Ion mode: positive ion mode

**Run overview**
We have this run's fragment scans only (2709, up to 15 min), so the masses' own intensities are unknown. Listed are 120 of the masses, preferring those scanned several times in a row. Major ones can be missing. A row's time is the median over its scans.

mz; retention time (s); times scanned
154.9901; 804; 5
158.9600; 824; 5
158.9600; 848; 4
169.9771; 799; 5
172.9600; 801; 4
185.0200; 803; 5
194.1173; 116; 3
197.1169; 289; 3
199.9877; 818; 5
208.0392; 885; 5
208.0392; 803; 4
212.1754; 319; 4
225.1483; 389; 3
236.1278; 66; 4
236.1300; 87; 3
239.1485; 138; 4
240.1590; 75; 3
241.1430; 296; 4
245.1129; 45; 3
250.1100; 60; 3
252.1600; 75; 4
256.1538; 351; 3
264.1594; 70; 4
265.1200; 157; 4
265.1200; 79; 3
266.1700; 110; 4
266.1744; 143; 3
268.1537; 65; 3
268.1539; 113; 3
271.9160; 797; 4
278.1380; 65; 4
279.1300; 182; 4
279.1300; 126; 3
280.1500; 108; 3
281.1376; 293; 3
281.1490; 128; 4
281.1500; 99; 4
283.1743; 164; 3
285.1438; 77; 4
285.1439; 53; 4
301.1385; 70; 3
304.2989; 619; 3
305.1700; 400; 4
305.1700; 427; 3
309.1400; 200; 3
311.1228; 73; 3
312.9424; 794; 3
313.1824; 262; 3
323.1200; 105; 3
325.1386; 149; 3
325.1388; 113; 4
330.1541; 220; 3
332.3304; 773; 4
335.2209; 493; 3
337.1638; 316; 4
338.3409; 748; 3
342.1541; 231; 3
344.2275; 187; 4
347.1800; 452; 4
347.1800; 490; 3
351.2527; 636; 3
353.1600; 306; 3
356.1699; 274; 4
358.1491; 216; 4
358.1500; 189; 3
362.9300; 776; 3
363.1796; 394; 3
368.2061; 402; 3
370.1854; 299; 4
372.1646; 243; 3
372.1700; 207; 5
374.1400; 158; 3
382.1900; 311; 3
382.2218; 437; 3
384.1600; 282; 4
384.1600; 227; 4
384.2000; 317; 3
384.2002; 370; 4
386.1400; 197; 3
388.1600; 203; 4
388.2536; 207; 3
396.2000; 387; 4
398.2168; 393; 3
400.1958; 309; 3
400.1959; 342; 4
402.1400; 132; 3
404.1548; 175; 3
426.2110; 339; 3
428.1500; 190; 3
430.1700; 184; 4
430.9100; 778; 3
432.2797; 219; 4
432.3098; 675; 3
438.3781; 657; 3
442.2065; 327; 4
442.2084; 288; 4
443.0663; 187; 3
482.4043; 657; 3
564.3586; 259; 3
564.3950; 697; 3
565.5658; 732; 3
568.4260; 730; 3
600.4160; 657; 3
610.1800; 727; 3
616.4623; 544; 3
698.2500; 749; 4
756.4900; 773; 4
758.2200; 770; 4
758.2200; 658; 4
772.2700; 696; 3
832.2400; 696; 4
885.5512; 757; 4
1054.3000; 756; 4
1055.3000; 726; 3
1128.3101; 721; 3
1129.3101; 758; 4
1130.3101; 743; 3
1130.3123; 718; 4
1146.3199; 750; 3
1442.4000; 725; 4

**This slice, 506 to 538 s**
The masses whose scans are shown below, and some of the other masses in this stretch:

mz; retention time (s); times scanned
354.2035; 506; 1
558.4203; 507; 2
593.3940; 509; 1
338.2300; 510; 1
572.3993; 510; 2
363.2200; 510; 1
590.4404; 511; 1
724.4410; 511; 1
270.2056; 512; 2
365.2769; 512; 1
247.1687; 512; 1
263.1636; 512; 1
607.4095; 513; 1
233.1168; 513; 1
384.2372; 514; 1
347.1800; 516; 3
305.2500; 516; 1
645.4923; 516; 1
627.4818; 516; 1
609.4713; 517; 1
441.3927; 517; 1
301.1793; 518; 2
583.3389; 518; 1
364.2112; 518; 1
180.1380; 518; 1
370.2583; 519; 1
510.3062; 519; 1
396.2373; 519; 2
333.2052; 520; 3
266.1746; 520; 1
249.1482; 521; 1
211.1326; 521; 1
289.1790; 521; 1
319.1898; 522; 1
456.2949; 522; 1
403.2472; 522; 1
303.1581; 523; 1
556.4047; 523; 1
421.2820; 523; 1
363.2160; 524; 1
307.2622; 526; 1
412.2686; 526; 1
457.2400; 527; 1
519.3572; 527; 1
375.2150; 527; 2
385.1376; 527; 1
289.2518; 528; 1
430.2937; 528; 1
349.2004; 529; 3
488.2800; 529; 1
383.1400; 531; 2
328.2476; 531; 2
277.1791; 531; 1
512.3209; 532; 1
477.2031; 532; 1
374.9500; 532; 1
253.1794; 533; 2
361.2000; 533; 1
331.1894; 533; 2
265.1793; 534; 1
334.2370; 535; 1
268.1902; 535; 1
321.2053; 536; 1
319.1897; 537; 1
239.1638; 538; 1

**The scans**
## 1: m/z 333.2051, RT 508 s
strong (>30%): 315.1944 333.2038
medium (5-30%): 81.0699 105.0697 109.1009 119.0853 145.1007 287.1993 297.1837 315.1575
C20H29O4+; most likely C20H28O4 as [M+H]+. No structure assigned.
Peak assignments:
81.0699: C6H9+
105.0697: C8H9+
109.1009: C8H13+
119.0853: C9H11+
287.1993: C19H27O2+ loss of CH2O2
297.1837: C20H25O2+ loss of 2 H2O
315.1944: C20H27O3+ loss of H2O
333.2038: C20H29O4+ precursor

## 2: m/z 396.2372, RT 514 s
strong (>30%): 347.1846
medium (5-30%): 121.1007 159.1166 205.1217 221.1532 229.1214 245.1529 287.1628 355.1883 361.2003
C21H34NO6+; most likely C21H30O6 as [M+NH4]+. No structure assigned.
Peak assignments:
159.1166: C12H15+
205.1217: C13H17O2+
221.1532: C14H21O2+
245.1529: C16H21O2+
287.1628: C18H23O3+
347.1846: C20H27O5+
361.2003: C21H29O5+ loss of H2O + NH3

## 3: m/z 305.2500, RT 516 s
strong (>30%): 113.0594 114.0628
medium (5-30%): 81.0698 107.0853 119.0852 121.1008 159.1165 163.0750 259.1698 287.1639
Small ions: 81.0698 C6H9+. Formula: undetermined. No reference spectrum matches.

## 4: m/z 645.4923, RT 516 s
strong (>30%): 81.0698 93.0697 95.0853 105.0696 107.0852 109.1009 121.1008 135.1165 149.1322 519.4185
Best ion formula, uncertain: C36H69O9+. This ion alone may not settle the call.
Peak assignments:
81.0698: C6H9+
93.0697: C7H9+
95.0853: C7H11+
105.0696: C8H9+
107.0852: C8H11+
109.1009: C8H13+
135.1165: C10H15+
149.1322: C11H17+

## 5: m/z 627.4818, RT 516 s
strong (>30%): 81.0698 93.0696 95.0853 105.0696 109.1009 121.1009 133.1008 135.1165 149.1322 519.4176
C36H67O8+; most likely C36H66O8 as [M+H]+. No structure assigned.
Peak assignments:
81.0698: C6H9+
93.0696: C7H9+
95.0853: C7H11+
105.0696: C8H9+
109.1009: C8H13+
135.1165: C10H15+
149.1322: C11H17+

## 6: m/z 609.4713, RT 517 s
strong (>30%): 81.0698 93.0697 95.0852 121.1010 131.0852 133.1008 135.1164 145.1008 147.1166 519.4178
Appears at about the same time as scan 5, and together they fit one molecule, C36H66O8, as [M+H]+ there and [M+H-H2O]+ here. That would make the ion C36H65O7+.
Peak assignments:
81.0698: C6H9+
93.0697: C7H9+
95.0852: C7H11+
131.0852: C10H11+
135.1164: C10H15+
147.1166: C11H15+
519.4178: C36H55O2+

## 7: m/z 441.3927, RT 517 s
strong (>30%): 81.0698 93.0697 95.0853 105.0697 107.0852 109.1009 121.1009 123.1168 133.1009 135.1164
C27H53O4+; most likely C27H52O4 as [M+H]+. No structure assigned.
Peak assignments:
81.0698: C6H9+
93.0697: C7H9+
95.0853: C7H11+
105.0697: C8H9+
107.0852: C8H11+
109.1009: C8H13+
123.1168: C9H15+
135.1164: C10H15+

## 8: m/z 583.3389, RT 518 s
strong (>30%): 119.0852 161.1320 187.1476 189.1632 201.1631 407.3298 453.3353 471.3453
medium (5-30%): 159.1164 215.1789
Small ions: 161.1320 C12H17+, 159.1164 C12H15+, 119.0852 C9H11+. Tentative formulas, best first: C31H52O8P+, score 0.44. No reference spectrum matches.

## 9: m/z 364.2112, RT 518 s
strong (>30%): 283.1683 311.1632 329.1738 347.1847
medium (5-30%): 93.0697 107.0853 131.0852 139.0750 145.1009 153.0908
C20H30NO5+; most likely C20H26O5 as [M+NH4]+. No structure assigned.
Peak assignments:
93.0697: C7H9+
107.0853: C8H11+
131.0852: C10H11+
139.0750: C8H11O2+
153.0908: C9H13O2+
283.1683: C19H23O2+
311.1632: C20H23O3+ loss of 2 H2O + NH3
329.1738: C20H25O4+ loss of H2O + NH3
347.1847: C20H27O5+ loss of NH3

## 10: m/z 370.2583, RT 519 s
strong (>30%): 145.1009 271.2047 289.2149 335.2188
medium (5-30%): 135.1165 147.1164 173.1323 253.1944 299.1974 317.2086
C20H36NO5+; most likely C20H32O5 as [M+NH4]+. No structure assigned.
Peak assignments:
135.1165: C10H15+
147.1164: C11H15+
173.1323: C13H17+
253.1944: C19H25+
271.2047: C19H27O+
289.2149: C19H29O2+

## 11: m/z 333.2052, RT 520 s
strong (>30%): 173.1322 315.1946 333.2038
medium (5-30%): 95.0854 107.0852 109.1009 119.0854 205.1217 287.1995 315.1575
Composition C20H29O4+; not identified further.
Peak assignments:
95.0854: C7H11+
107.0852: C8H11+
109.1009: C8H13+
119.0854: C9H11+
173.1322: C13H17+
205.1217: C13H17O2+
287.1995: C19H27O2+ loss of CH2O2
315.1946: C20H27O3+ loss of H2O
333.2038: C20H29O4+ precursor

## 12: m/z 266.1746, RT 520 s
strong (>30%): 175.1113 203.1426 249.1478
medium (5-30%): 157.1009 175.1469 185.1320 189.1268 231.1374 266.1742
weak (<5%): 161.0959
C15H24NO3+; most likely C15H20O3 as [M+NH4]+. No structure assigned.
Peak assignments:
157.1009: C12H13+
161.0959: C11H13O+
175.1113: C12H15O+ loss of C3H9NO2
175.1469: C13H19+ loss of C2H5NO3
185.1320: C14H17+
189.1268: C13H17O+ loss of C2H7NO2
203.1426: C14H19O+ loss of CH5NO2
231.1374: C15H19O2+ loss of H2O + NH3
249.1478: C15H21O3+ loss of NH3
266.1742: C15H24NO3+ precursor

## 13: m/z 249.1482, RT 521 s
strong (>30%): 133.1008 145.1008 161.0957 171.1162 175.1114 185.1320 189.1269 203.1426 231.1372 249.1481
Composition C15H21O3+; not identified further. Class: Prenol lipids.
Peak assignments:
161.0957: C11H13O+ loss of C4H8O2
171.1162: C13H15+ loss of C2H6O3
175.1114: C12H15O+ loss of C3H6O2
185.1320: C14H17+ loss of CH2O2 + H2O
189.1269: C13H17O+ loss of C2H4O2
203.1426: C14H19O+ loss of CH2O2
231.1372: C15H19O2+ loss of H2O
249.1481: C15H21O3+ precursor

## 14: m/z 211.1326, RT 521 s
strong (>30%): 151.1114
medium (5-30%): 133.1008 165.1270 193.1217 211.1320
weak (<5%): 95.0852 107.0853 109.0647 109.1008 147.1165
C12H19O3+; most likely C12H18O3 as [M+H]+. No structure assigned.
Ranked candidates for C12H18O3 [M+H]+:
Jasmonic acid, CCC=CCC1C(=O)CCC1CC(=O)O: 0.21
CCCc1oc(CCC(=O)O)c(C)c1C (in silico): 0.09
not listed: 0.70
Peak assignments:
151.1114: C10H15O+ loss of C2H4O2
165.1270: C11H17O+ loss of CH2O2
193.1217: C12H17O2+ loss of H2O
211.1320: C12H19O3+ precursor

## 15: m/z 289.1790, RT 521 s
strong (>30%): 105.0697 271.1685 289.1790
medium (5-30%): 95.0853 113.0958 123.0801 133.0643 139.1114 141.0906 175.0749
Composition C18H25O3+; not identified further.
Peak assignments:
95.0853: C7H11+
105.0697: C8H9+
113.0958: C7H13O+
123.0801: C8H11O+
133.0643: C9H9O+
139.1114: C9H15O+
141.0906: C8H13O2+
175.0749: C11H11O2+
271.1685: C18H23O2+ loss of H2O
289.1790: C18H25O3+ precursor

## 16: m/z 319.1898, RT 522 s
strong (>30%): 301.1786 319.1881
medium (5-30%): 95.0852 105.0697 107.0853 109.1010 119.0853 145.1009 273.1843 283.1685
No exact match. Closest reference: parthenolide, C=C1C(=O)OC2C1CCC(C)=CCCC1(C)OC21 ([M+H]+ 249.1485), shifted by +70.0419 (+C4H6O). That gives C19H26O4 ([M+H]+). The formula is firmer than the structure.
Peak assignments:
95.0852: C7H11+
105.0697: C8H9+
107.0853: C8H11+
109.1010: C8H13+
119.0853: C9H11+
273.1843: C18H25O2+ loss of CH2O2
283.1685: C19H23O2+ loss of 2 H2O
301.1786: C19H25O3+ loss of H2O
319.1881: C19H27O4+ precursor

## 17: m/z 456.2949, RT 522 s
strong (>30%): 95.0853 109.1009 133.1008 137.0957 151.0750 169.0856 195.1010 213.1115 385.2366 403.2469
C24H42NO7+; most likely C24H38O7 as [M+NH4]+. No structure assigned.
Peak assignments:
95.0853: C7H11+
109.1009: C8H13+
137.0957: C9H13O+
151.0750: C9H11O2+
169.0856: C9H13O3+
195.1010: C11H15O3+
213.1115: C11H17O4+
385.2366: C24H33O4+
403.2469: C24H35O5+ loss of 2 H2O + NH3

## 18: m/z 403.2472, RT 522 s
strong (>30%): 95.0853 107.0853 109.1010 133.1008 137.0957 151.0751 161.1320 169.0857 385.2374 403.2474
Comes out with scan 17, and the two masses fit one molecule, C24H38O7, as [M+NH4]+ there and [M+H-2H2O]+ here. That would make the ion C24H35O5+.
Peak assignments:
95.0853: C7H11+
107.0853: C8H11+
109.1010: C8H13+
137.0957: C9H13O+
151.0751: C9H11O2+
161.1320: C12H17+
169.0857: C9H13O3+
385.2374: C24H33O4+ loss of H2O
403.2474: C24H35O5+ precursor

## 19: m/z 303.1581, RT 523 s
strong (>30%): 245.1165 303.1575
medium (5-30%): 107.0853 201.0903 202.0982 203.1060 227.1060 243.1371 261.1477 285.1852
Composition C18H23O4+; not identified further.
Peak assignments:
107.0853: C8H11+
201.0903: C13H13O2+
202.0982: C13H14O2+•
203.1060: C13H15O2+
227.1060: C15H15O2+ loss of C3H8O2
243.1371: C16H19O2+ loss of C2H4O2
245.1165: C15H17O3+ loss of C3H6O
261.1477: C16H21O3+ loss of C2H2O
303.1575: C18H23O4+ precursor

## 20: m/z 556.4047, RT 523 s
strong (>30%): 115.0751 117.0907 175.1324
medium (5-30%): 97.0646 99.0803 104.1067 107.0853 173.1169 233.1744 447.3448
C27H58NO10+; most likely C27H54O10 as [M+NH4]+. No structure assigned.
Peak assignments:
97.0646: C6H9O+
99.0803: C6H11O+
107.0853: C8H11+
115.0751: C6H11O2+
117.0907: C6H13O2+
173.1169: C9H17O3+
175.1324: C9H19O3+
233.1744: C12H25O4+

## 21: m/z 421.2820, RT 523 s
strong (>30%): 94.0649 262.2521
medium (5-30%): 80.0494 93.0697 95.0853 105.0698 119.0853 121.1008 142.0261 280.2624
C20H42N2O5P+; most likely C20H41N2O5P as [M+H]+. No structure assigned. Class: Organic phosphoric acids and derivatives.
Ranked candidates for C20H41N2O5P [M+H]+:
CCCCCCCCCC=CCCC=CC(O)C(N)COP(=O)(O)OCCN (in silico): 0.16
not listed: 0.84
Peak assignments:
80.0494: C5H6N+
93.0697: C7H9+
94.0649: C6H8N+
95.0853: C7H11+
105.0698: C8H9+
119.0853: C9H11+
142.0261: C2H9NO4P+
262.2521: C18H32N+
280.2624: C18H34NO+

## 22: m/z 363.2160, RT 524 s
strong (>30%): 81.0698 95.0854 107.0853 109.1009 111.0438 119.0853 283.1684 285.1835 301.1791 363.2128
Composition C21H31O5+; not identified further.
Peak assignments:
81.0698: C6H9+
95.0854: C7H11+
107.0853: C8H11+
109.1009: C8H13+
111.0438: C6H7O2+
119.0853: C9H11+
283.1684: C19H23O2+
285.1835: C19H25O2+ loss of C2H6O3
301.1791: C19H25O3+ loss of C2H6O2
363.2128: C21H31O5+ precursor

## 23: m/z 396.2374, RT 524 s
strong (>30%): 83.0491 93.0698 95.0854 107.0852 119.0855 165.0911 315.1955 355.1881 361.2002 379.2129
C21H34NO6+; most likely C21H30O6 as [M+NH4]+. No structure assigned.
Peak assignments:
83.0491: C5H7O+
93.0698: C7H9+
95.0854: C7H11+
107.0852: C8H11+
119.0855: C9H11+
165.0911: C10H13O2+
315.1955: C20H27O3+
361.2002: C21H29O5+ loss of H2O + NH3

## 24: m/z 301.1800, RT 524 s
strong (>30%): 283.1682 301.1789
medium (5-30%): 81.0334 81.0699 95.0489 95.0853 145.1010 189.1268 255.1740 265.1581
Appears at about the same time as scan 16, and together they fit one molecule, C19H26O4, as [M+H]+ there and [M+H-H2O]+ here. That would make the ion C19H25O3+.
Peak assignments:
81.0334: C5H5O+
81.0699: C6H9+
95.0489: C6H7O+
95.0853: C7H11+
189.1268: C13H17O+
255.1740: C18H23O+ loss of CH2O2
265.1581: C19H21O+ loss of 2 H2O
283.1682: C19H23O2+ loss of H2O
301.1789: C19H25O3+ precursor

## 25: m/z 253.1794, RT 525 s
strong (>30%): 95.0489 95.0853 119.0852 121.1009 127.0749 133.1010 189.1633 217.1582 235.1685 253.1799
C15H25O3+; most likely C15H24O3 as [M+H]+. No structure assigned.
Peak assignments:
95.0489: C6H7O+
95.0853: C7H11+
119.0852: C9H11+
127.0749: C7H11O2+
189.1633: C14H21+ loss of CH2O2 + H2O
217.1582: C15H21O+ loss of 2 H2O
235.1685: C15H23O2+ loss of H2O
253.1799: C15H25O3+ precursor

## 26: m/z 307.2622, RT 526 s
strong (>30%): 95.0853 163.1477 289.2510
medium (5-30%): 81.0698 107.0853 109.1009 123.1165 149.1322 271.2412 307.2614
Composition C20H35O2+; not identified further.
Peak assignments:
81.0698: C6H9+
95.0853: C7H11+
107.0853: C8H11+
109.1009: C8H13+
123.1165: C9H15+
149.1322: C11H17+
163.1477: C12H19+
271.2412: C20H31+ loss of 2 H2O
289.2510: C20H33O+ loss of H2O
307.2614: C20H35O2+ precursor

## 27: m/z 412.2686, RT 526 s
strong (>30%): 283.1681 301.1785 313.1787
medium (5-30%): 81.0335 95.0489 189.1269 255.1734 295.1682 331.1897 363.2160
C22H38NO6+; most likely C22H34O6 as [M+NH4]+. No structure assigned.
Peak assignments:
81.0335: C5H5O+
95.0489: C6H7O+
189.1269: C13H17O+
283.1681: C19H23O2+
295.1682: C20H23O2+
301.1785: C19H25O3+
313.1787: C20H25O3+
331.1897: C20H27O4+
363.2160: C21H31O5+

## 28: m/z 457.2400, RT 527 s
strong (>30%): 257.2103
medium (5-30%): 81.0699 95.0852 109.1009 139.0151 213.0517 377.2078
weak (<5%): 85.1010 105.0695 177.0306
Small ions: 109.1009 C8H13+, 95.0852 C7H11+, 81.0699 C6H9+. Tentative formulas, best first: C21H38NaO9+, score 0.19. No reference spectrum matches.

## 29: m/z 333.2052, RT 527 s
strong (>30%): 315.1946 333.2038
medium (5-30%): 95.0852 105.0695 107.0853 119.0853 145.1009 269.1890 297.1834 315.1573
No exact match. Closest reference: 12,15-dihydroxy-7-methyl-8-oxabicyclo[11.3.0]hexadeca-2,10-dien-9-one, CC1CCCC=CC2CC(O)CC2C(O)C=CC(=O)O1 ([M+H-H2O]+ 263.1642), shifted by +70.0419 (+C4H6O). Ion formula C20H29O4+. The scaffold is a hypothesis.
Peak assignments:
95.0852: C7H11+
105.0695: C8H9+
107.0853: C8H11+
119.0853: C9H11+
269.1890: C19H25O+ loss of CH2O2 + H2O
297.1834: C20H25O2+ loss of 2 H2O
315.1946: C20H27O3+ loss of H2O
333.2038: C20H29O4+ precursor

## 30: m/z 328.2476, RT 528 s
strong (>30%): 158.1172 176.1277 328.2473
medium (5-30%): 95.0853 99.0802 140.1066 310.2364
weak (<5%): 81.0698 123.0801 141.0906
Level 3: C18H33NO4 | [M+H]+ | CC(C)CC1NC(=O)CCCCCCCC(C)OC(=O)CC1O or isomer.
Peak assignments:
123.0801: C8H11O+
140.1066: C8H14NO+
158.1172: C8H16NO2+
176.1277: C8H18NO3+
310.2364: C18H32NO3+ loss of H2O
328.2473: C18H34NO4+ precursor

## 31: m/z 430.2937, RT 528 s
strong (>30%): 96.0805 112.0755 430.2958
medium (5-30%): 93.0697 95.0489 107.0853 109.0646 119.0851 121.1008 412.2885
Composition C26H40NO4+; not identified further.
Peak assignments:
93.0697: C7H9+
95.0489: C6H7O+
96.0805: C6H10N+
107.0853: C8H11+
109.0646: C7H9O+
112.0755: C6H10NO+
119.0851: C9H11+
430.2958: C26H40NO4+ precursor

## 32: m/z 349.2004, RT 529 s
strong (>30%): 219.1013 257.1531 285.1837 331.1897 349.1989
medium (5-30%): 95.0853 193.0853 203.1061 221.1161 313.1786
Composition C20H29O5+; not identified further.
Peak assignments:
95.0853: C7H11+
193.0853: C11H13O3+
203.1061: C13H15O2+
219.1013: C13H15O3+
221.1161: C13H17O3+
257.1531: C17H21O2+ loss of C3H8O3
285.1837: C19H25O2+ loss of CH2O2 + H2O
313.1786: C20H25O3+ loss of 2 H2O
331.1897: C20H27O4+ loss of H2O
349.1989: C20H29O5+ precursor

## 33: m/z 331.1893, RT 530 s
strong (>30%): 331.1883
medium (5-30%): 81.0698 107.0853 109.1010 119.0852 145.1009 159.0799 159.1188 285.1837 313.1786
Composition C20H27O4+; not identified further.
Peak assignments:
81.0698: C6H9+
107.0853: C8H11+
109.1010: C8H13+
119.0852: C9H11+
159.0799: C11H11O+
285.1837: C19H25O2+ loss of CH2O2
313.1786: C20H25O3+ loss of H2O
331.1883: C20H27O4+ precursor

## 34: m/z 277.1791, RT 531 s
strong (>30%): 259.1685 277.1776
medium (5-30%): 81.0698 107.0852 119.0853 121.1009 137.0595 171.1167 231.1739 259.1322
Composition C17H25O3+; not identified further.
Peak assignments:
81.0698: C6H9+
107.0852: C8H11+
119.0853: C9H11+
137.0595: C8H9O2+
171.1167: C13H15+
231.1739: C16H23O+ loss of CH2O2
259.1685: C17H23O2+ loss of H2O
277.1776: C17H25O3+ precursor

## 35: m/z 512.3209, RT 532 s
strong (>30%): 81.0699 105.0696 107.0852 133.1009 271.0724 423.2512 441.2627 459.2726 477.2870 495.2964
C27H46NO8+; most likely C27H42O8 as [M+NH4]+. No structure assigned.
Peak assignments:
81.0699: C6H9+
105.0696: C8H9+
107.0852: C8H11+
423.2512: C27H35O4+
441.2627: C27H37O5+
459.2726: C27H39O6+ loss of 2 H2O + NH3

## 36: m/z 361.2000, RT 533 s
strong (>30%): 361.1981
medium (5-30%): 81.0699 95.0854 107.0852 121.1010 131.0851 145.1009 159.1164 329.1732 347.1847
Composition C21H29O5+; not identified further.
Peak assignments:
81.0699: C6H9+
95.0854: C7H11+
107.0852: C8H11+
131.0851: C10H11+
159.1164: C12H15+
329.1732: C20H25O4+ loss of CH4O
347.1847: C20H27O5+ loss of CH2
361.1981: C21H29O5+ precursor

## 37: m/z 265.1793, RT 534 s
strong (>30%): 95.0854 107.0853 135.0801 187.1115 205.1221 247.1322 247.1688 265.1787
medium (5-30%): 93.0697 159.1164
Composition C16H25O3+; not identified further.
Peak assignments:
93.0697: C7H9+
95.0854: C7H11+
107.0853: C8H11+
135.0801: C9H11O+
159.1164: C12H15+
187.1115: C13H15O+
205.1221: C13H17O2+ loss of C3H8O
247.1688: C16H23O2+ loss of H2O
265.1787: C16H25O3+ precursor

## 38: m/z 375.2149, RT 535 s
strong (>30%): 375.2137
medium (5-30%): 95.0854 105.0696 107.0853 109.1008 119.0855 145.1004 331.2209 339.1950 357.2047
Composition C22H31O5+; not identified further.
Peak assignments:
95.0854: C7H11+
105.0696: C8H9+
107.0853: C8H11+
109.1008: C8H13+
119.0855: C9H11+
339.1950: C22H27O3+ loss of 2 H2O
357.2047: C22H29O4+ loss of H2O
375.2137: C22H31O5+ precursor

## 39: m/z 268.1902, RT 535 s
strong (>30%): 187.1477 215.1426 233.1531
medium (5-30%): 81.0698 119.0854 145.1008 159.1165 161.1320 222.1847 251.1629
C15H26NO3+; most likely C15H22O3 as [M+NH4]+. No structure assigned. Class: Prenol lipids.
Peak assignments:
81.0698: C6H9+
119.0854: C9H11+
159.1165: C12H15+
161.1320: C12H17+
187.1477: C14H19+
215.1426: C15H19O+ loss of 2 H2O + NH3
222.1847: C14H24NO+ loss of CH2O2
233.1531: C15H21O2+ loss of H2O + NH3
251.1629: C15H23O3+ loss of NH3

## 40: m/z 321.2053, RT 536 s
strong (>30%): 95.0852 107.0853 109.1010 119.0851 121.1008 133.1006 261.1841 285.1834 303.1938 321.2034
Composition C19H29O4+; not identified further.
Peak assignments:
95.0852: C7H11+
107.0853: C8H11+
109.1010: C8H13+
119.0851: C9H11+
261.1841: C17H25O2+ loss of C2H4O2
285.1834: C19H25O2+ loss of 2 H2O
303.1938: C19H27O3+ loss of H2O
321.2034: C19H29O4+ precursor

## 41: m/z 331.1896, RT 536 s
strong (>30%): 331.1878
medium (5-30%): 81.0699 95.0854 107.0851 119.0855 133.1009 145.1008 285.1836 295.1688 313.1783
Composition C20H27O4+; not identified further.
Peak assignments:
81.0699: C6H9+
95.0854: C7H11+
107.0851: C8H11+
119.0855: C9H11+
285.1836: C19H25O2+ loss of CH2O2
295.1688: C20H23O2+ loss of 2 H2O
313.1783: C20H25O3+ loss of H2O
331.1878: C20H27O4+ precursor

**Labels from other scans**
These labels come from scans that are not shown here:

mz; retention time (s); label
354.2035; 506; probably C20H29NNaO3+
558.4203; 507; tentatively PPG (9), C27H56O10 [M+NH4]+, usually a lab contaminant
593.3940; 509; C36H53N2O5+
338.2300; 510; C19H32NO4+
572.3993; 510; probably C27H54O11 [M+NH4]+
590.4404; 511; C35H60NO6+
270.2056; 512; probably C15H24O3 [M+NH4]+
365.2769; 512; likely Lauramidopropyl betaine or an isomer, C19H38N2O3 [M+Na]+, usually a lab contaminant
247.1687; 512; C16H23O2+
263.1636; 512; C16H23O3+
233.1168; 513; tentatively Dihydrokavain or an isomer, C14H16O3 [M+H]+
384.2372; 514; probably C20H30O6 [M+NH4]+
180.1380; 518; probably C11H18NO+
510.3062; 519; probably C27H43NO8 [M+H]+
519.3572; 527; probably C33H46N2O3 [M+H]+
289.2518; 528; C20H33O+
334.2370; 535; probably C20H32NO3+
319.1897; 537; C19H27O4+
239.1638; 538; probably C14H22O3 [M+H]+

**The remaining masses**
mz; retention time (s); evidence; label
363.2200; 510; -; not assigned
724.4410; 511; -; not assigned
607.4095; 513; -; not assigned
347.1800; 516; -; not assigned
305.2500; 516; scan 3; not assigned
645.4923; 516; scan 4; tentatively C36H69O9+
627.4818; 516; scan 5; probably C36H66O8 [M+H]+
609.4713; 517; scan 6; tentatively C36H65O7+
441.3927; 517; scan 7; probably C27H52O4 [M+H]+
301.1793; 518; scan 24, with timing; probably [M+H-H2O]+ of the molecule that gives 319.1898 (C19H26O4)
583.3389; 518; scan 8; not assigned
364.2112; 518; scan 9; probably C20H26O5 [M+NH4]+
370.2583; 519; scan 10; probably C20H32O5 [M+NH4]+
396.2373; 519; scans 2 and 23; probably C21H30O6 [M+NH4]+
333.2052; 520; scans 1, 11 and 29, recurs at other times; probably C20H28O4 [M+H]+ (perhaps background, or a peak's tail)
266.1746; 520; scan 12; probably C15H20O3 [M+NH4]+
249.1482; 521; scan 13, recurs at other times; C15H21O3+ (perhaps background, or a peak's tail)
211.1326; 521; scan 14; probably C12H18O3 [M+H]+
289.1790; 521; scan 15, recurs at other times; C18H25O3+ (perhaps background, or a peak's tail)
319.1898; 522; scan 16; probably C19H26O4 [M+H]+
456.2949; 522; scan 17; probably C24H38O7 [M+NH4]+
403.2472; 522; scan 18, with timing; probably [M+H-2H2O]+ of the molecule that gives 456.2949 (C24H38O7)
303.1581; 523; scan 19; C18H23O4+
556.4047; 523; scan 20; probably C27H54O10 [M+NH4]+
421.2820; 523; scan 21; probably C20H41N2O5P [M+H]+
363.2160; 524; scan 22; C21H31O5+
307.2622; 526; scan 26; C20H35O2+
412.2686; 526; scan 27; probably C22H34O6 [M+NH4]+
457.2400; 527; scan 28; not assigned
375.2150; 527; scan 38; C22H31O5+
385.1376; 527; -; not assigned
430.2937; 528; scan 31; C26H40NO4+
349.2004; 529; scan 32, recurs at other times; C20H29O5+ (perhaps background, or a peak's tail)
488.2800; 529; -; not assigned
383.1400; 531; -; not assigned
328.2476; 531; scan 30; tentatively CC(C)CC1NC(=O)CCCCCCCC(C)OC(=O)CC1O or an isomer, C18H33NO4 [M+H]+
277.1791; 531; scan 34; C17H25O3+
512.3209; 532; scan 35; probably C27H42O8 [M+NH4]+
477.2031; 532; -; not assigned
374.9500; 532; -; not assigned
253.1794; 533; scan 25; probably C15H24O3 [M+H]+
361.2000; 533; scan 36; C21H29O5+
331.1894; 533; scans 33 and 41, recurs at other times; C20H27O4+ (perhaps background, or a peak's tail)
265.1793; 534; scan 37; C16H25O3+
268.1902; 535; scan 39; probably C15H22O3 [M+NH4]+
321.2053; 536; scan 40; C19H29O4+

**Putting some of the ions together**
- At 522 s, 2 masses probably come from one molecule, C19H26O4: 319.1898 [M+H]+ and 301.1793 [M+H-H2O]+.
- At 522 s, 2 masses probably come from one molecule, C24H38O7: 456.2949 [M+NH4]+ and 403.2472 [M+H-2H2O]+.